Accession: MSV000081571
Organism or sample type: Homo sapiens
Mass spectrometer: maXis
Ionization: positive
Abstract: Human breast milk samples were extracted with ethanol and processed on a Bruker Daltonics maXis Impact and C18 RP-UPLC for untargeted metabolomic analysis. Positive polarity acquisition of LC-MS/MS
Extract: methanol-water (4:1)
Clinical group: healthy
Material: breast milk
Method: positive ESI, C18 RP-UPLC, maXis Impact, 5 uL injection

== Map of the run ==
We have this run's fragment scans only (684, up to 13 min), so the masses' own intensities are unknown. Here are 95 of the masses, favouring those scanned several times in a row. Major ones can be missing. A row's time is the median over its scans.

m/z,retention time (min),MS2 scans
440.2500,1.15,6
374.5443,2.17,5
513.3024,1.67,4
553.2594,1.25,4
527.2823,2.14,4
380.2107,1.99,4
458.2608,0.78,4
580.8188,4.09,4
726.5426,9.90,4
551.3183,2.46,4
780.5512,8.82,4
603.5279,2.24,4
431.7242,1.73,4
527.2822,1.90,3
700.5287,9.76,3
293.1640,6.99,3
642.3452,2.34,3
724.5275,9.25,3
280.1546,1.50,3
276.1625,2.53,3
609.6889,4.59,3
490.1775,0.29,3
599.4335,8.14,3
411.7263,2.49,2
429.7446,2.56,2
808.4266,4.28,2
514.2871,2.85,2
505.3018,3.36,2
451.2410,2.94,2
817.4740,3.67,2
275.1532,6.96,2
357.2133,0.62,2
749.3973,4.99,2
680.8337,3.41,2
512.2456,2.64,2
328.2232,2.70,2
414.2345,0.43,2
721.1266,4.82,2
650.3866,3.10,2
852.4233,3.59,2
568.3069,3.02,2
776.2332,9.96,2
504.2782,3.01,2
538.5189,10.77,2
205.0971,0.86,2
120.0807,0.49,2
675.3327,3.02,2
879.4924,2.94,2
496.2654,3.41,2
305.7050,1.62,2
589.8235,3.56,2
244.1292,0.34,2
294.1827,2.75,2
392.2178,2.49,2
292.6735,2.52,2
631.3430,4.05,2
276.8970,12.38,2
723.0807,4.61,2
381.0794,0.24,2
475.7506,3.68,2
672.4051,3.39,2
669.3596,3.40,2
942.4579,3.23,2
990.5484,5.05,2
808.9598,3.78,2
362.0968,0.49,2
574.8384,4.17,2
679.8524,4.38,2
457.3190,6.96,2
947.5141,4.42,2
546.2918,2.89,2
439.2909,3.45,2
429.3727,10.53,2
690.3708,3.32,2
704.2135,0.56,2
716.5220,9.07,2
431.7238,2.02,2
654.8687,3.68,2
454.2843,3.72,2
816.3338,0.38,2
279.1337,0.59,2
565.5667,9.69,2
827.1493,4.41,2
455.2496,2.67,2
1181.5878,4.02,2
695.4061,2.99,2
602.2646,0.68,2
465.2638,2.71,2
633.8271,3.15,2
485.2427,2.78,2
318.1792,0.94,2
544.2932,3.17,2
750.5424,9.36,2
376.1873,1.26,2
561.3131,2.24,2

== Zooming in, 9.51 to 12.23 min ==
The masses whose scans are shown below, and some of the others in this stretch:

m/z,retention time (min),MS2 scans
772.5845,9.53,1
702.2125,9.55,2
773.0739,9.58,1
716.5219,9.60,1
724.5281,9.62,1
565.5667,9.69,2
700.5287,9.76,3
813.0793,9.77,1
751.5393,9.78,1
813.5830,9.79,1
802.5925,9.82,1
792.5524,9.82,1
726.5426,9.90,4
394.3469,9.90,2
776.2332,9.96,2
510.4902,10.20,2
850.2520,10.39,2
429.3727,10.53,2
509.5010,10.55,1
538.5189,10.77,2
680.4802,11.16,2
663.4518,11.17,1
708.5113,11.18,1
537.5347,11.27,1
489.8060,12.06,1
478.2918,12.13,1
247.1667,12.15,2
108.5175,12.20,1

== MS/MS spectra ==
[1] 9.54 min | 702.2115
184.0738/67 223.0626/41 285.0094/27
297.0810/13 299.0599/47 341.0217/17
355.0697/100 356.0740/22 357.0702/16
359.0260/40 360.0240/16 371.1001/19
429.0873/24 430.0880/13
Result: Likely siloxane background ion.

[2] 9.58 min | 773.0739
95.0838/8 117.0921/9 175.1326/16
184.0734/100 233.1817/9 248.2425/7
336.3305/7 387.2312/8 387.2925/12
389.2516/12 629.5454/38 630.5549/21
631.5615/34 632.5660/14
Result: Unknown.

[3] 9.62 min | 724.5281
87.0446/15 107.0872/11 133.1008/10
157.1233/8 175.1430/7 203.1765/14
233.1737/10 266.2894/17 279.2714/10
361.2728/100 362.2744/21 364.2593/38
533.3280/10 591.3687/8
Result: Likely the lipid PE O-36:5 (C41H74NO7P, [M+H]+).
Fragment ions: 87.0446 C4H7O2+; 133.1008 C10H13+; 157.1233 C9H17O2+; 233.1737 C12H25O4+; 361.2728 C23H37O3+; 364.2593 C18H39NO4P+

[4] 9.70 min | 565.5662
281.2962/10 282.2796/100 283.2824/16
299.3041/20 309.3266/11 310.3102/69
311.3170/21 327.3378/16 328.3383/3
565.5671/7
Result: [M+H]+ of C36H72N2O2; probably N-[2-(hexadecanoylamino)ethyl]octadecanamide, CCCCCCCCCCCCCCCCCC(=O)NCCNC(=O)CCCCCCCCCCCCCCC or a near isomer. Class: Fatty Acyls.
Fragment ions: 281.2962 C18H37N2+; 282.2796 C18H36NO+; 309.3266 C20H41N2+; 310.3102 C20H40NO+; 327.3378 C20H43N2O+; 565.5671 precursor

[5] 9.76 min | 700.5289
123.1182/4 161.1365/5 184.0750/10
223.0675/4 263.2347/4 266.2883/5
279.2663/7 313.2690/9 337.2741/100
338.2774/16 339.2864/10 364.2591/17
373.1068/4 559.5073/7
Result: The ion is C39H75NO7P+. Class: Glycerophospholipids. This scan alone may not settle the call.
Fragment ions: 184.0750 C12H10NO+; 337.2741 C21H37O3+; 364.2591 C22H36O4+•; 559.5073 C37H67O3+

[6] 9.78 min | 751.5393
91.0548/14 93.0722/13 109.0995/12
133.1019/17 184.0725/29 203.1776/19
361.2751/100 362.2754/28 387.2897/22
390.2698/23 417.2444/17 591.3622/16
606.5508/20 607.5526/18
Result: Tentative composition C42H76N2O7P+.
Fragment ions: 91.0548 C7H7+; 133.1019 C10H13+; 184.0725 C5H15NO4P+; 387.2897 C25H39O3+; 417.2444 C24H36NO3P+•

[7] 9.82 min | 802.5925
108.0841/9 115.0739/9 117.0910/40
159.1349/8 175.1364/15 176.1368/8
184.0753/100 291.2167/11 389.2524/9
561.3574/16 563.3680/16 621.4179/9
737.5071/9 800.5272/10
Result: Tentatively the lipid PC 36:2;O (C44H84NO9P, [M+H]+).
Fragment ions: 117.0910 C6H13O2+; 175.1364 C12H17N+•; 184.0753 C12H10NO+; 291.2167 C15H31O5+; 561.3574 C29H54O8P+; 563.3680 C29H56O8P+

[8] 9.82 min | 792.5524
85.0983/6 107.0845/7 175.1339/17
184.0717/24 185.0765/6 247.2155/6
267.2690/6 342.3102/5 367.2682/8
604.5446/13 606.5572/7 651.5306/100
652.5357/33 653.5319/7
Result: The ion is C45H79NO8P+.

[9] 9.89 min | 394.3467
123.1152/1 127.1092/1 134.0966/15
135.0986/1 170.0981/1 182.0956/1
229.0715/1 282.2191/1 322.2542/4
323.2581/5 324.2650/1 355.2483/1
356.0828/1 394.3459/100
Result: [M+H]+ of C28H43N; probably DODPA, CC(C)(C)CC(C)(C)c1ccc(Nc2ccc(C(C)(C)CC(C)(C)C)cc2)cc1 or a near isomer. Class: Benzene and substituted derivatives. This scan alone may not settle the call.
Possible structures for C28H43N [M+H]+ (probability): DODPA, CC(C)(C)CC(C)(C)c1ccc(Nc2ccc(C(C)(C)CC(C)(C)C)cc2)cc1: 43%; CCCCCC(C)(C)c1ccc(Nc2ccc(C(C)(C)CCCCC)cc2)cc1: 12%; CCC(C)(C)C(C)(C)c1ccc(Nc2ccc(C(C)(C)C(C)(C)CC)cc2)cc1: 4%; CCCC(C)C(C)(C)c1ccc(Nc2ccc(C(C)(C)C(C)CCC)cc2)cc1: 3%; something else: 38%
Fragment ions: 134.0966 C9H12N+; 182.0956 C13H12N+; 322.2542 C23H32N+; 394.3459 precursor

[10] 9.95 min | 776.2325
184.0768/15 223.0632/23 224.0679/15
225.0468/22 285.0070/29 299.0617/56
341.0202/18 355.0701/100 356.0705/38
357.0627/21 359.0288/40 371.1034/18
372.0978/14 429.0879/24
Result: Likely siloxane background ion.

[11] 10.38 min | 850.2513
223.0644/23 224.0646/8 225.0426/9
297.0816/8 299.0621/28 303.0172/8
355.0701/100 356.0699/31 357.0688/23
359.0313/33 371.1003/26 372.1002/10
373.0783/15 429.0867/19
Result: Likely siloxane background ion.

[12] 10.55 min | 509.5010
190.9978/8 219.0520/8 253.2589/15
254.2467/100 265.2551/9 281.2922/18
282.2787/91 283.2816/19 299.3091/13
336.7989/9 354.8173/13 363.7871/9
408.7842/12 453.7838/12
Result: Tentative composition C32H65N2O2+. This scan alone may not settle the call.
Fragment ions: 254.2467 C16H32NO+; 282.2787 C18H36NO+

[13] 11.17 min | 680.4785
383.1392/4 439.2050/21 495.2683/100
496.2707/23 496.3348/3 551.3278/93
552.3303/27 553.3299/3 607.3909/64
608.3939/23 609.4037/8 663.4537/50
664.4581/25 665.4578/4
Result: Likely Tris(2,4-di-tert-butylphenyl)phosphate, CC(C)(C)c1ccc(OP(=O)(Oc2ccc(C(C)(C)C)cc2C(C)(C)C)Oc2ccc(C(C)(C)C)cc2C(C)(C)C)c(C(C)(C)C)c1 (C42H63O4P, [M+NH4]+). Class: Organic phosphoric acids and derivatives.
Possible structures for C42H63O4P [M+NH4]+ (probability): Tris(2,4-di-tert-butylphenyl)phosphate, CC(C)(C)c1ccc(OP(=O)(Oc2ccc(C(C)(C)C)cc2C(C)(C)C)Oc2ccc(C(C)(C)C)cc2C(C)(C)C)c(C(C)(C)C)c1: 80%; something else: 20%
Fragment ions: 383.1392 C22H24O4P+; 439.2050 C26H32O4P+; 495.2683 C30H40O4P+; 551.3278 C34H48O4P+; 607.3909 C38H56O4P+; 609.4037 C38H58O4P+; 663.4537 C42H64O4P+

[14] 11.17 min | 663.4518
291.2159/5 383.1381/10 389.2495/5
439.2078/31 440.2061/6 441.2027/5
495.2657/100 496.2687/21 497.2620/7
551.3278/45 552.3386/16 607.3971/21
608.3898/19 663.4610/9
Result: Appears at about the same time as scan 13, and the two masses fit one molecule, C42H63O4P, as [M+NH4]+ there and [M+H]+ here. [M+H]+ of Tris(2,4-di-tert-butylphenyl)phosphate (C42H63O4P); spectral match. CC(C)(C)c1ccc(OP(=O)(Oc2ccc(C(C)(C)C)cc2C(C)(C)C)Oc2ccc(C(C)(C)C)cc2C(C)(C)C)c(C(C)(C)C)c1. (Organic phosphoric acids and derivatives).
Fragment ions: 495.2657 C30H40O4P+; 551.3278 C34H48O4P+; 663.4610 precursor

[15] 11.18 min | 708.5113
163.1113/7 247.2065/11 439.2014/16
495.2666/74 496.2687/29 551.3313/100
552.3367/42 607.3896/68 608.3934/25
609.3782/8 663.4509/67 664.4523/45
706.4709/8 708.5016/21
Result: Ranked ion formulas (unconfirmed): C44H71NO4P+ 0.13.

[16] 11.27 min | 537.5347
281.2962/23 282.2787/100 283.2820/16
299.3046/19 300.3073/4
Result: [M+H]+ of C34H68N2O2; a weak lead is N-[2-(hexadecanoylamino)ethyl]hexadecanamide, CCCCCCCCCCCCCCCC(=O)NCCNC(=O)CCCCCCCCCCCCCCC or something close to it. This scan alone may not settle the call.
Fragment ions: 281.2962 C18H37N2+; 282.2787 C18H36NO+; 299.3046 C18H39N2O+

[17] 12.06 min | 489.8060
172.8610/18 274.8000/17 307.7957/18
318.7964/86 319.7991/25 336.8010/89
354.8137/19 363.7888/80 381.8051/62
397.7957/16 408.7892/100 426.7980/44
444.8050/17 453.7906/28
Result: Likely inorganic or metal-containing ion.

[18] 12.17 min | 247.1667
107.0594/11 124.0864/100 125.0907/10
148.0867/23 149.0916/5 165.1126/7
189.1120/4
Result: The ion is C12H19N6+. This scan alone may not settle the call.
Fragment ions: 107.0594 C6H7N2+; 124.0864 C6H10N3+; 148.0867 C8H10N3+; 165.1126 C8H13N4+

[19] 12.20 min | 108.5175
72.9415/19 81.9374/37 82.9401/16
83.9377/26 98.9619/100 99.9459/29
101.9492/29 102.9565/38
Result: Likely inorganic or metal-containing ion.

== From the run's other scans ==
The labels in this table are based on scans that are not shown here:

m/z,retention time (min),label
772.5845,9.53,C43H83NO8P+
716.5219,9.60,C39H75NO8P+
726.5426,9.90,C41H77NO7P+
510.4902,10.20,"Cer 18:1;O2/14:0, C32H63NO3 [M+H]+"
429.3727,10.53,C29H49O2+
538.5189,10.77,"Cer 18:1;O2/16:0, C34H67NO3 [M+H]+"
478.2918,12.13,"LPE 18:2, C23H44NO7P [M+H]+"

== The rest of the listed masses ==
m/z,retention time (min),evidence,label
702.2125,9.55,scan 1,probably a siloxane background ion
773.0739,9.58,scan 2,unknown
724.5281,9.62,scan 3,"likely PE O-36:5, C41H74NO7P [M+H]+"
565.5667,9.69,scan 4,"likely N-[2-(hexadecanoylamino)ethyl]octadecanamide or an isomer, C36H72N2O2 [M+H]+, usually a lab contaminant"
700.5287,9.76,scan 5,probably C39H75NO7P+
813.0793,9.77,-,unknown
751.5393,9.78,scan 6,tentatively C42H76N2O7P+
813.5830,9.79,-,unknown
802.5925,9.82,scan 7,"tentatively PC 36:2;O, C44H84NO9P [M+H]+"
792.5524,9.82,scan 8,probably C45H79NO8P+
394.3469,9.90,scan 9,"likely DODPA or an isomer, C28H43N [M+H]+, usually a lab contaminant"
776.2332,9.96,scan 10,probably a siloxane background ion
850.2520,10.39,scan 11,probably a siloxane background ion
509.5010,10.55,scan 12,tentatively C32H65N2O2+
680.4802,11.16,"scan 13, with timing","probably [M+NH4]+ of the molecule that gives 663.4518 (putatively Tris(2,4-di-tert-butylphenyl)phosphate), usually a lab contaminant"
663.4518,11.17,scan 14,"putatively Tris(2,4-di-tert-butylphenyl)phosphate, C42H63O4P [M+H]+, usually a lab contaminant"
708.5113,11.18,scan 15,unknown
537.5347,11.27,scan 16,"tentatively N-[2-(hexadecanoylamino)ethyl]hexadecanamide or an isomer, C34H68N2O2 [M+H]+, usually a lab contaminant"
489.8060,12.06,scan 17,probably an inorganic or metal-containing ion
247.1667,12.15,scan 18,probably C12H19N6+
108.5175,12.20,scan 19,probably an inorganic or metal-containing ion

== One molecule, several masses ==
- At 11.17 min, 2 masses probably come from one molecule, putatively Tris(2,4-di-tert-butylphenyl)phosphate (C42H63O4P), usually a lab contaminant: 663.4518 [M+H]+ and 680.4802 [M+NH4]+.